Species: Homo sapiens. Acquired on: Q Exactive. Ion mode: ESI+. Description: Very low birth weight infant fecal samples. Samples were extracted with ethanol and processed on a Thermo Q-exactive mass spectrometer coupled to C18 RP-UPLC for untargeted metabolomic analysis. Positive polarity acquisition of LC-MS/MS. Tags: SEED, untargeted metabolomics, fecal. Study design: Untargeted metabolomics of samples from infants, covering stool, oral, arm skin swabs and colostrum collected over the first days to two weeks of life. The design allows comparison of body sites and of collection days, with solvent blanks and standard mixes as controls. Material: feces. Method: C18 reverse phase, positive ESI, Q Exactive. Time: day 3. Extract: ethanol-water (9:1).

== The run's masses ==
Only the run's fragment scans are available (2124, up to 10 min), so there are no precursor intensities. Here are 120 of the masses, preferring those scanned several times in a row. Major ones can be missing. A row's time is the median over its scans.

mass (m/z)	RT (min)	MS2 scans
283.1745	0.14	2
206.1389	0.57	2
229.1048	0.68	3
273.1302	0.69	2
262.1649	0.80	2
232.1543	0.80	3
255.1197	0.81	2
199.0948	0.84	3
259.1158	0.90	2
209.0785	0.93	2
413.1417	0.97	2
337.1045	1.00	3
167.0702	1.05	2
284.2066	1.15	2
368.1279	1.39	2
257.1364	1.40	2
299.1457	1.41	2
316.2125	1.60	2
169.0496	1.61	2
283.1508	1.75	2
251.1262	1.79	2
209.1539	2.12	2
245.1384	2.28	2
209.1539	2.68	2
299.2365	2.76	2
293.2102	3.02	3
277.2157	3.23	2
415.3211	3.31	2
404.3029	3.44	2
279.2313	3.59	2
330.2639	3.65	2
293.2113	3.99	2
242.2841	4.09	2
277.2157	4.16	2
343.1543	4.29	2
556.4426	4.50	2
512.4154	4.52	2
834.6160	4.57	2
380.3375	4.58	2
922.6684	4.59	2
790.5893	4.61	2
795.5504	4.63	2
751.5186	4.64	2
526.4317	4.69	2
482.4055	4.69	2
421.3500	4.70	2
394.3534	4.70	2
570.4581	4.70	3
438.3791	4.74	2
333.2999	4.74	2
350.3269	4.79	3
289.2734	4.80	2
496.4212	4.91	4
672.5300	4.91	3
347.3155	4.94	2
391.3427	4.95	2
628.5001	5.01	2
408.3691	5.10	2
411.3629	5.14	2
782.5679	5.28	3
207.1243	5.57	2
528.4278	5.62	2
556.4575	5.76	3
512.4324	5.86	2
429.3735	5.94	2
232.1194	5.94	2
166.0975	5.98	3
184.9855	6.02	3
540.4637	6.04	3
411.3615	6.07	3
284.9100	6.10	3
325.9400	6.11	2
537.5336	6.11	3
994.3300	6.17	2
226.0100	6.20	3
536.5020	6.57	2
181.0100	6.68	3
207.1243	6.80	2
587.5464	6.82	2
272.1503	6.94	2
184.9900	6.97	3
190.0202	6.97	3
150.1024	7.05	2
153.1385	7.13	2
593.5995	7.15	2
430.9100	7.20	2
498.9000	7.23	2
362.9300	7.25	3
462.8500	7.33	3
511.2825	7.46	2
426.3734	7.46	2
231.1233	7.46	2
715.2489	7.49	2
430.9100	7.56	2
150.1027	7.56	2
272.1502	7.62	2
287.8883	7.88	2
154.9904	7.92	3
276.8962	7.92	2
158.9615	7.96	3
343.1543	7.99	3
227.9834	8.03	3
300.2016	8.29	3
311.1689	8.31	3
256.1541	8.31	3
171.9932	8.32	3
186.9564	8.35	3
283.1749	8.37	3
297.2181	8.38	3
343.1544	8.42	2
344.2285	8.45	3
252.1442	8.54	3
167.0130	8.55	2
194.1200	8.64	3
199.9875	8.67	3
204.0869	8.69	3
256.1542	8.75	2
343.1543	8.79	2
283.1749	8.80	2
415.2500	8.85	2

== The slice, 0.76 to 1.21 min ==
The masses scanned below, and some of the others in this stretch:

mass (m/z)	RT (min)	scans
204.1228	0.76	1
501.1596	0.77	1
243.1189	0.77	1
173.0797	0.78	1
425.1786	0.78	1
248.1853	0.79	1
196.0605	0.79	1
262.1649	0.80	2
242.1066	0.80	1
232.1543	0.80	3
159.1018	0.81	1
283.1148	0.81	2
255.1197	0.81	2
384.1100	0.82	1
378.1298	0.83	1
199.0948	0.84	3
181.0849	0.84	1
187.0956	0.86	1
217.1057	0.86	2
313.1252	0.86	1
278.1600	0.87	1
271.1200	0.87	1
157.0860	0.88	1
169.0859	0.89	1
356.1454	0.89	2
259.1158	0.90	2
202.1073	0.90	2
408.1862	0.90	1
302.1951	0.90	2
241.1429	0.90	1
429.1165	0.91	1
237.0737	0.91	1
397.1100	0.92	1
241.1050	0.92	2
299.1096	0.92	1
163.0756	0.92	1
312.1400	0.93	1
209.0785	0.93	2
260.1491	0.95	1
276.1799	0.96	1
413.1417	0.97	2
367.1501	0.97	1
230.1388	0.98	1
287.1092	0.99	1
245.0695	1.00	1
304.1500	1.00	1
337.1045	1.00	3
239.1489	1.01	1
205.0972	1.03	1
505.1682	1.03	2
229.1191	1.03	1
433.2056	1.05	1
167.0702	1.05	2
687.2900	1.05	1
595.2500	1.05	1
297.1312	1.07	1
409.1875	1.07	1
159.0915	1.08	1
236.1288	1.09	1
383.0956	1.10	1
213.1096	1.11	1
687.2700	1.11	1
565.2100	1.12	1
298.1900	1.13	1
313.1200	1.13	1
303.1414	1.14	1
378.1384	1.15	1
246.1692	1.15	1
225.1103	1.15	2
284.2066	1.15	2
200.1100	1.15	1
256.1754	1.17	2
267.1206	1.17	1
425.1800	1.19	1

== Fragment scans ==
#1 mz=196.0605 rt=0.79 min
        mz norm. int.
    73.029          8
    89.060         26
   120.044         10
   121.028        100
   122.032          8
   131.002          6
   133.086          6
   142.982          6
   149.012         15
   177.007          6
Precursor loses C2H5NO2 to 121.028. Formula candidates: C9H10NO4+, score 0.72. The first would be C9H9NO4 as [M+H]+. If C9H10NO4+: fragment formulas: 121.028 C7H5O2+, 120.044 C7H6NO+, 73.029 C3H5O2+.

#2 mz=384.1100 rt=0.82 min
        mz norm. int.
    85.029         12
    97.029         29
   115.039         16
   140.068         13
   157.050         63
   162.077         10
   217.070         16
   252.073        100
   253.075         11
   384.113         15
By mass alone: 115.039 C5H7O3+, 85.029 C4H5O2+.

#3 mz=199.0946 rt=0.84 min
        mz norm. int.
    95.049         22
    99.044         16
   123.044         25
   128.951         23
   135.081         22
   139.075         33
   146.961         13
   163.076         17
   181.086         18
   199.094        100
Unknown.

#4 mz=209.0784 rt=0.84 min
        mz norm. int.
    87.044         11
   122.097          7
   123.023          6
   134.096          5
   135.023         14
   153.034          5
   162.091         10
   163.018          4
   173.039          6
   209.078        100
Best ion formula, uncertain: C9H14NaO4+.

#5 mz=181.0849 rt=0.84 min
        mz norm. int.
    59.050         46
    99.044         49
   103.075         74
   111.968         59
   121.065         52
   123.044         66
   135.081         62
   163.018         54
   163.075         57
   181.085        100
Precursor loses H2O to 163.075, CH2O2 to 135.081, C2H4O2 to 121.065. Formula candidates: C10H13O3+, score 0.75. The first would be C10H12O3 as [M+H]+. If C10H13O3+: fragment formulas: 163.075 C10H11O2+, 135.081 C9H11O+, 123.044 C7H7O2+, 121.065 C8H9O+, 99.044 C5H7O2+, 59.050 C3H7O+.

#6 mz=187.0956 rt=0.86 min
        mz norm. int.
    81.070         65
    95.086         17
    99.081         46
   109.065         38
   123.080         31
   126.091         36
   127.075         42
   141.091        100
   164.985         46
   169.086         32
Ion formula C9H15O4+; adduct and structure open. A better scan would help confirm this. Estimated probability 0.95.
Fragment ions:
169.086 C9H13O3+ (H2O lost)
141.091 C8H13O2+ (CH2O2 lost)
127.075 C7H11O2+ (C2H4O2 lost)
123.080 C8H11O+ (CH2O2 + H2O lost)
109.065 C7H9O+ (C2H6O3 lost)
99.081 C6H11O+ (C3H4O3 lost)
95.086 C7H11+ (C2H4O4 lost)
81.070 C6H9+

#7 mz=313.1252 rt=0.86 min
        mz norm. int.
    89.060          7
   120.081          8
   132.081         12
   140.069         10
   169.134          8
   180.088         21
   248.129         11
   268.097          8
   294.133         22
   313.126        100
By mass alone: 120.081 C8H10N+, 89.060 C4H9O2+. Often a marker: 120.081 (phenylalanine immonium), 89.060 (polyethylene glycol unit); isomers are possible.

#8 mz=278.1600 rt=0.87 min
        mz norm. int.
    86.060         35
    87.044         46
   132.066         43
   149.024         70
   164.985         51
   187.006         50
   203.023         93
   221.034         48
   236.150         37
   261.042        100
Best ion formula, uncertain: C12H24NO6+. Much of the strong signal is not assigned to this ion.

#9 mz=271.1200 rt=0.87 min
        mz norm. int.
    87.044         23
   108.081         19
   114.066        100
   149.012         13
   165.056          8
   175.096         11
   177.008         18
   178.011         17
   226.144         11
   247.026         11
By mass alone: 108.081 C7H10N+, 87.044 C4H7O2+. Formula candidates: C14H15N4O2+, score 0.08.

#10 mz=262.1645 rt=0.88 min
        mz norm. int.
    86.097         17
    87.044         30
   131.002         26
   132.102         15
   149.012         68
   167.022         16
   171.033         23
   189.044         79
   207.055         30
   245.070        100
Ion formula C12H24NO5+; adduct and structure open. A better scan would help confirm this. Much of the strong signal is not assigned to this ion.

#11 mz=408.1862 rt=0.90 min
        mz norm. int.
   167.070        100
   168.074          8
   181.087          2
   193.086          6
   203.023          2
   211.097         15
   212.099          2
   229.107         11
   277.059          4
[M+NH4]+ of C17H26O10; a weak lead is COc1cc(CC(O)CO)cc(OC)c1OC1OC(CO)C(O)C(O)C1O or something close to it. Estimated probability 0.53.
Fragment ions:
229.107 C11H17O5+
211.097 C11H15O4+
193.086 C11H13O3+
167.070 C9H11O3+

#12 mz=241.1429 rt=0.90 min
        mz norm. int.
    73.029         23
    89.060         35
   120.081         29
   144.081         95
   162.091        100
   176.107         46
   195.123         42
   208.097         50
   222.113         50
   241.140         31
By mass alone: 144.081 C10H10N+, 120.081 C8H10N+, 89.060 C4H9O2+, 73.029 C3H5O2+. Often a marker: 120.081 (phenylalanine immonium), 89.060 (polyethylene glycol unit); isomers are possible.

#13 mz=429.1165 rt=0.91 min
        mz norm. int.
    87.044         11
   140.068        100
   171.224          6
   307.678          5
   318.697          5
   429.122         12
Comes out with scan 11, and together they fit one molecule, C17H26O10, as [M+NH4]+ there and [M+K]+ here. The ion is then C17H26KO10+.

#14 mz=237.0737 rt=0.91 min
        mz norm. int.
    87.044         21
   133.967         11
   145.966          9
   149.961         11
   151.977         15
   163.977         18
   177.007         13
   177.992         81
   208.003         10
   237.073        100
Best ion formula, uncertain: C10H14NaO5+. A better scan would help confirm this. Much of the strong signal is not assigned to this ion.

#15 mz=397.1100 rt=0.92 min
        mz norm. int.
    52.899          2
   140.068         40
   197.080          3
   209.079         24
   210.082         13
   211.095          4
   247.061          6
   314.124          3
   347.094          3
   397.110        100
Best ion formula, uncertain: C16H22NaO10+. A better scan would help confirm this.

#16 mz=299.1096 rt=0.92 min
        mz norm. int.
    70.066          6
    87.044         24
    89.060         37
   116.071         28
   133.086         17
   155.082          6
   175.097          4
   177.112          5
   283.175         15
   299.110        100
By mass alone: 116.071 C5H10NO2+, 89.060 C4H9O2+, 87.044 C4H7O2+, 70.066 C4H8N+. Often a marker: 89.060 (polyethylene glycol unit), 70.066 (proline immonium); isomers are possible.

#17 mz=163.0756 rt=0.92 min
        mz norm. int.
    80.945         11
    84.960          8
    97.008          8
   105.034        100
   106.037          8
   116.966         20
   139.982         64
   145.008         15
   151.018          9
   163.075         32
Ion formula C10H11O2+; adduct and structure open.

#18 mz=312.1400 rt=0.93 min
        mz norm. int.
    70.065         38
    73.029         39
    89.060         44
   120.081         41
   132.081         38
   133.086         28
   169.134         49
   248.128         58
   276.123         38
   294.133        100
By mass alone: 132.081 C9H10N+, 120.081 C8H10N+, 89.060 C4H9O2+, 73.029 C3H5O2+, 70.065 C4H8N+. Often a marker: 120.081 (phenylalanine immonium), 89.060 (polyethylene glycol unit), 70.065 (proline immonium); isomers are possible.

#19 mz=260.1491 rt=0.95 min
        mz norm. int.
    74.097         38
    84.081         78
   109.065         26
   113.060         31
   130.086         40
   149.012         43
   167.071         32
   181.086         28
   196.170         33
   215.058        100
Ion formula C12H22NO5+; adduct and structure open. A better scan would help confirm this. Estimated probability 0.94.
Fragment ions:
181.086 C10H13O3+
167.071 C9H11O3+
130.086 C6H12NO2+
113.060 C6H9O2+
109.065 C7H9O+
84.081 C5H10N+
74.097 C4H12N+

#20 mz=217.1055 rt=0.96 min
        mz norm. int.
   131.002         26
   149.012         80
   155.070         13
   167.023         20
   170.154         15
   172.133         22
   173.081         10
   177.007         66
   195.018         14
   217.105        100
Best ion formula, uncertain: C9H14N4NaO+. A better scan would help confirm this. Much of the strong signal is not assigned to this ion.

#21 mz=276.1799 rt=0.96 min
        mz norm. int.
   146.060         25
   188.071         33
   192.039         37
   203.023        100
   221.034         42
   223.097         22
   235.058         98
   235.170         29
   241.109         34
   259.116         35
Best ion formula, uncertain: C13H26NO5+. A better scan would help confirm this. Much of the strong signal is not assigned to this ion.

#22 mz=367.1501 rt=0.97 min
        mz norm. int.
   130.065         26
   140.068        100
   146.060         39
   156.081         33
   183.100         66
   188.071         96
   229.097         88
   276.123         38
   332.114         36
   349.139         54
Ion formula C17H23N2O7+; adduct and structure open. Estimated probability 1.00.
Fragment ions:
349.139 C17H21N2O6+ (H2O lost)
332.114 C17H18NO6+ (H2O + NH3 lost)
276.123 C15H18NO4+ (C2H5NO3 lost)
229.097 C13H13N2O2+
188.071 C11H10NO2+
156.081 C11H10N+
146.060 C9H8NO+
130.065 C9H8N+

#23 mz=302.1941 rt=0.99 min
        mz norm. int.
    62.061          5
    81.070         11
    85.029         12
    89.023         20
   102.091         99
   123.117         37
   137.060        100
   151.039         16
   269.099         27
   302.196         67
Best ion formula, uncertain: C15H28NO5+. A better scan would help confirm this. Estimated probability 0.53.
Fragment ions:
302.196 C15H28NO5+ (precursor)
151.039 C8H7O3+
137.060 C8H9O2+
123.117 C9H15+
102.091 C5H12NO+
89.023 C3H5O3+
85.029 C4H5O2+
81.070 C6H9+
62.061 C2H8NO+
Ranked candidates for C15H27NO5 [M+H]+:
23% CC1(C)CC(OC(=O)CCC(=O)O)CC(C)(C)N1CCO
77% other

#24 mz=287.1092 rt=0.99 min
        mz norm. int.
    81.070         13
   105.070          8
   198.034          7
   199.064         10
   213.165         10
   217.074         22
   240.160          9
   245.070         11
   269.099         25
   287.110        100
Precursor loses H2O to 269.099. By mass alone: 105.070 C8H9+, 81.070 C6H9+.

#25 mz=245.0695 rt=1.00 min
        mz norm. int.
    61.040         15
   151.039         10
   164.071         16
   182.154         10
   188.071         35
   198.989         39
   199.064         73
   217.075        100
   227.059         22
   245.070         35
Reads as metal adduct ion. Estimated probability 0.66.

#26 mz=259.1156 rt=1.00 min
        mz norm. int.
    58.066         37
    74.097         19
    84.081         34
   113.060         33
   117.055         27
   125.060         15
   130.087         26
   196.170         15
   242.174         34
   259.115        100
By mass alone: 117.055 C5H9O3+, 84.081 C5H10N+, 74.097 C4H12N+, 58.066 C3H8N+. Often a marker: 84.081 (lysine or pipecolate immonium); isomers are possible.

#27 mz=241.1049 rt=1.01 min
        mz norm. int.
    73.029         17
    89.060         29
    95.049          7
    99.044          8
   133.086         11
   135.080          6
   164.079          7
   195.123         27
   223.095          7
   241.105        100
Ion C10H18NaO5+, likely [M+Na]+ of C10H18O5; structure open. A better scan would help confirm this. Estimated probability 0.86.
Fragment ions:
241.105 C10H18NaO5+ (precursor)
223.095 C10H16NaO4+ (H2O lost)
135.080 C9H11O+
133.086 C6H13O3+
99.044 C5H7O2+
95.049 C6H7O+
89.060 C4H9O2+
73.029 C3H5O2+

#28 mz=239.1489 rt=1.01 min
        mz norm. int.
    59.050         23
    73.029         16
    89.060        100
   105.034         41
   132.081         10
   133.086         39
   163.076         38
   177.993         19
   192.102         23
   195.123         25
Likely pentaethylene glycol, OCCOCCOCCOCCOCCO or a close isomer (C10H22O6, [M+H]+). Estimated probability 0.71. Class: Organooxygen compounds.
Fragment ions:
195.123 C8H19O5+ (C2H4O lost)
133.086 C6H13O3+
105.034 C7H5O+
89.060 C4H9O2+
73.029 C3H5O2+
59.050 C3H7O+
Ranked candidates for C10H22O6 [M+H]+:
44% pentaethylene glycol, OCCOCCOCCOCCOCCO
56% other

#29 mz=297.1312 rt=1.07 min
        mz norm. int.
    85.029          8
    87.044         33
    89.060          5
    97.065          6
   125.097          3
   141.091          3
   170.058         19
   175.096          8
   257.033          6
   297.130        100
By mass alone: 125.097 C8H13O+, 89.060 C4H9O2+, 87.044 C4H7O2+, 85.029 C4H5O2+. Often a marker: 89.060 (polyethylene glycol unit); isomers are possible.

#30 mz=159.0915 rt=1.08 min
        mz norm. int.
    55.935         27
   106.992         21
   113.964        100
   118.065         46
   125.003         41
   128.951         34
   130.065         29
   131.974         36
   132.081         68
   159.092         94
Ion formula C10H11N2+; adduct and structure open. Much of the strong signal is not assigned to this ion.

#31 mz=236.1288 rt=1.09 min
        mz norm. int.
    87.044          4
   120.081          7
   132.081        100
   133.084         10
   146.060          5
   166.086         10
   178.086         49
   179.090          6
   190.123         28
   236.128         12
[M+H]+ of C13H17NO3, probably 2-(3-oxobutylamino)-3-phenylpropanoic acid, CC(=O)CCNC(Cc1ccccc1)C(=O)O. Estimated probability 0.72. Class: Carboxylic acids and derivatives.
Fragment ions:
236.128 C13H18NO3+ (precursor)
190.123 C12H16NO+ (CH2O2 lost)
178.086 C10H12NO2+ (C3H6O lost)
166.086 C9H12NO2+ (C4H6O lost)
146.060 C9H8NO+ (C4H10O2 lost)
132.081 C9H10N+
120.081 C8H10N+ phenylalanine immonium
87.044 C4H7O2+
Ranked candidates for C13H17NO3 [M+H]+:
72% 2-(3-oxobutylamino)-3-phenylpropanoic acid, CC(=O)CCNC(Cc1ccccc1)C(=O)O
4% 2-amino-3-[4-(3-oxobutyl)phenyl]propanoic acid, CC(=O)CCc1ccc(CC(N)C(=O)O)cc1
24% other

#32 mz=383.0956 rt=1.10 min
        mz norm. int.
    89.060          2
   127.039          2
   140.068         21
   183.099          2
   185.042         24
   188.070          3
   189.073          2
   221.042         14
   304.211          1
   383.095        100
Ion C15H20NaO10+, likely [M+Na]+ of C15H20O10; structure open. Estimated probability 0.97.
Fragment ions:
383.095 C15H20NaO10+ (precursor)
221.042 C9H10NaO5+
189.073 C6H14NaO5+
185.042 C6H10NaO5+
183.099 C8H16NaO3+
127.039 C6H7O3+
89.060 C4H9O2+
Ranked candidates for C15H20O10 [M+Na]+:
11% Benzoic acid + 1O, 2MeO, O-Hex, COc1cc(C(=O)OC2OC(CO)C(O)C(O)C2O)cc(OC)c1O
10% Glucosyringic acid, COc1cc(C(=O)O)cc(OC)c1OC1OC(CO)C(O)C(O)C1O
6% COc1cc(C(=O)OC2OC(CO)C(O)C(O)C2O)cc(O)c1OC
73% other

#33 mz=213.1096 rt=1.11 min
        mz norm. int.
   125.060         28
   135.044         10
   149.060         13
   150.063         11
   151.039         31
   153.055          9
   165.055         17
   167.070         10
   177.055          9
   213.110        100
Best ion formula, uncertain: C9H18NaO4+. This spectrum alone may not be enough to confirm it.

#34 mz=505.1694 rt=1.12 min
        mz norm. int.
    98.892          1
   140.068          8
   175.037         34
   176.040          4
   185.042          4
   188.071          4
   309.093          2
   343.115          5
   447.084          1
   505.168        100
Ion C23H30NaO11+, likely [M+Na]+ of C23H30O11; structure open. Estimated probability 0.87.
Fragment ions:
505.168 C23H30NaO11+ (precursor)
343.115 C17H20NaO6+
309.093 C13H18NaO7+
185.042 C6H10NaO5+
175.037 C8H8NaO3+
Ranked candidates for C23H30O11 [M+Na]+:
15% COc1cc(C(CO)C(O)c2ccc(OC3OC(CO)C(O)C(O)C3O)c(OC)c2)ccc1O
85% other

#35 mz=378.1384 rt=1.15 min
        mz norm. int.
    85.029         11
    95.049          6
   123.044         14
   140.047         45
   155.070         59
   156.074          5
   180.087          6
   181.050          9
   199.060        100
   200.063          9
Elutes with scan 32, and the two masses fit one molecule, C15H20O10, as [M+Na]+ there and [M+NH4]+ here. Glucosyringic acid, COc1cc(C(=O)O)cc(OC)c1OC1OC(CO)C(O)C(O)C1O or a close isomer (C15H20O10, [M+NH4]+). Estimated probability 0.94. Class: Tannins.
Fragment ions:
199.060 C9H11O5+
181.050 C9H9O4+
180.087 C6H14NO5+
155.070 C8H11O3+
140.047 C7H8O3+•
123.044 C7H7O2+
95.049 C6H7O+
85.029 C4H5O2+
Ranked candidates for C15H20O10 [M+NH4]+:
40% Glucosyringic acid, COc1cc(C(=O)O)cc(OC)c1OC1OC(CO)C(O)C(O)C1O
12% Benzoic acid + 1O, 2MeO, O-Hex, COc1cc(C(=O)OC2OC(CO)C(O)C(O)C2O)cc(OC)c1O
48% other

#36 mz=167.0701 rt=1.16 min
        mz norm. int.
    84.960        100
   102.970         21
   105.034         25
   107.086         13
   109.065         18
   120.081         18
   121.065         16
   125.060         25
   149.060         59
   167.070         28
Precursor loses H2O to 149.060, C2H2O to 125.060, CH2O2 to 121.065. By mass alone: 107.086 C8H11+.

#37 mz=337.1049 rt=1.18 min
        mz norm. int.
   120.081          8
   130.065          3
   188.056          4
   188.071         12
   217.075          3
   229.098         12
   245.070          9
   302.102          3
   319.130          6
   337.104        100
By mass alone: 130.065 C9H8N+, 120.081 C8H10N+. Often a marker: 130.065 (indole methylene), 120.081 (phenylalanine immonium); isomers are possible.

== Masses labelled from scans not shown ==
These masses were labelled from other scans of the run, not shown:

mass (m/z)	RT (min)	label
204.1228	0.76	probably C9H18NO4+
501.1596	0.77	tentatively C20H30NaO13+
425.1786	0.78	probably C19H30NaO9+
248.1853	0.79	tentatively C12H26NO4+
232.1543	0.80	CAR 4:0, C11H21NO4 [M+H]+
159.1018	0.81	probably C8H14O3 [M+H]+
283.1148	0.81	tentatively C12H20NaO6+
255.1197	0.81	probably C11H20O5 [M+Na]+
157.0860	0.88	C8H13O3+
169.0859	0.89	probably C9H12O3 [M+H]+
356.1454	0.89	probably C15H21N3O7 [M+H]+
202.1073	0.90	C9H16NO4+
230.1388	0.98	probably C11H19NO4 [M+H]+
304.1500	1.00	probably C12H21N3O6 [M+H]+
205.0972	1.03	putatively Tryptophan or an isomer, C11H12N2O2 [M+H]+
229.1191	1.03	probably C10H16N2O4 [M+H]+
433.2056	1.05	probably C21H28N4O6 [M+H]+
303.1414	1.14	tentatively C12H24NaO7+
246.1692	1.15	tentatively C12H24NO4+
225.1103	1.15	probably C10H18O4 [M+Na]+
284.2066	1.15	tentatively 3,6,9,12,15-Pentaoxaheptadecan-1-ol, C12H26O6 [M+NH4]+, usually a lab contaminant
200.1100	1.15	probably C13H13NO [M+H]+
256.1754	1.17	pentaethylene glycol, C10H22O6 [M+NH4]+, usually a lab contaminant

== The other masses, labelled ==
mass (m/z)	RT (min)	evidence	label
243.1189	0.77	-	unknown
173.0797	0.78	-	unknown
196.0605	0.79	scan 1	unknown
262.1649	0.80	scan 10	probably C12H24NO5+ (the spectrum may be mixed)
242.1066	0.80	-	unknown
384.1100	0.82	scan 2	unknown
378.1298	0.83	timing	probably [M+Na]+ of the molecule that gives 356.1454 (C15H21N3O7)
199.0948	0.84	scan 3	unknown
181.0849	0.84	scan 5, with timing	probably [M+Na]+ of the molecule that gives 159.1018 (C8H14O3)
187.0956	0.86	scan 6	probably C9H15O4+
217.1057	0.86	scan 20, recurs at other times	tentatively C9H14N4NaO+ (the spectrum may be mixed) (perhaps background, or a peak's tail)
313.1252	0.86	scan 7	unknown
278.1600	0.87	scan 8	tentatively C12H24NO6+ (the spectrum may be mixed)
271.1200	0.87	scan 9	unknown
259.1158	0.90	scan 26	unknown
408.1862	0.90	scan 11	tentatively COc1cc(CC(O)CO)cc(OC)c1OC1OC(CO)C(O)C(O)C1O or an isomer, C17H26O10 [M+NH4]+
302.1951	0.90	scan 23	tentatively C15H28NO5+
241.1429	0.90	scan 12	unknown
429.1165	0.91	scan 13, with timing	probably [M+K]+ of the molecule that gives 408.1862 (tentatively COc1cc(CC(O)CO)cc(OC)c1OC1OC(CO)C(O)C(O)C1O or an isomer)
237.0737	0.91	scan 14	tentatively C10H14NaO5+ (the spectrum may be mixed)
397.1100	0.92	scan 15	tentatively C16H22NaO10+
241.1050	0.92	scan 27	probably C10H18O5 [M+Na]+
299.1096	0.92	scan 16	unknown
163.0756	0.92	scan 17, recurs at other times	probably C10H11O2+ (perhaps background, or a peak's tail)
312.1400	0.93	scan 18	unknown
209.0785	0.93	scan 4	tentatively C9H14NaO4+
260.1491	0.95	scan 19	probably C12H22NO5+
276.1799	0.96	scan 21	tentatively C13H26NO5+ (the spectrum may be mixed)
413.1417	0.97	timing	probably [M+Na]+ of the molecule that gives 408.1862 (tentatively COc1cc(CC(O)CO)cc(OC)c1OC1OC(CO)C(O)C(O)C1O or an isomer)
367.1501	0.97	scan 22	C17H23N2O7+
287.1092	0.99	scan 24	unknown
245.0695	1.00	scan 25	probably a metal adduct ion
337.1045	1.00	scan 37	unknown
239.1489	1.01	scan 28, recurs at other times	likely pentaethylene glycol or an isomer, C10H22O6 [M+H]+, usually a lab contaminant (perhaps background, or a peak's tail)
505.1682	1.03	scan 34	probably C23H30O11 [M+Na]+
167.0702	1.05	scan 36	unknown
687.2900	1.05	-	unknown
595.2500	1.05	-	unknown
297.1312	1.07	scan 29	unknown
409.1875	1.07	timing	probably [2M+H]+ of the molecule that gives 205.0972 (putatively Tryptophan or an isomer)
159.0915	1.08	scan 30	probably C10H11N2+ (the spectrum may be mixed)
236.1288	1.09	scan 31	likely 2-(3-oxobutylamino)-3-phenylpropanoic acid, C13H17NO3 [M+H]+
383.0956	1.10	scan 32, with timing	probably [M+Na]+ of the molecule that gives 378.1384 (Glucosyringic acid or an isomer)
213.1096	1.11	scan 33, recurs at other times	tentatively C9H18NaO4+ (perhaps background, or a peak's tail)
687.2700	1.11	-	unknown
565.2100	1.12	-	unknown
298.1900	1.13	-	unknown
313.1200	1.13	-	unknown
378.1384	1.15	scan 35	Glucosyringic acid or an isomer, C15H20O10 [M+NH4]+
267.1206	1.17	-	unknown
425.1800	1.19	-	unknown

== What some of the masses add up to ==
- At 0.81 min, 2 masses probably come from one molecule, C8H14O3: 159.1018 [M+H]+ and 181.0849 [M+Na]+.
- At 0.89 min, 2 masses probably come from one molecule, C15H21N3O7: 356.1454 [M+H]+ and 378.1298 [M+Na]+.
- At 0.90 min, 3 masses probably come from one molecule, tentatively COc1cc(CC(O)CO)cc(OC)c1OC1OC(CO)C(O)C(O)C1O or an isomer (C17H26O10): 408.1862 [M+NH4]+, 413.1417 [M+Na]+ and 429.1165 [M+K]+.
- At 1.03 min, 2 masses probably come from one molecule, putatively Tryptophan or an isomer (C11H12N2O2): 205.0972 [M+H]+ and 409.1875 [2M+H]+.
- At 1.15 min, 2 masses probably come from one molecule, Glucosyringic acid or an isomer (C15H20O10): 378.1384 [M+NH4]+ and 383.0956 [M+Na]+.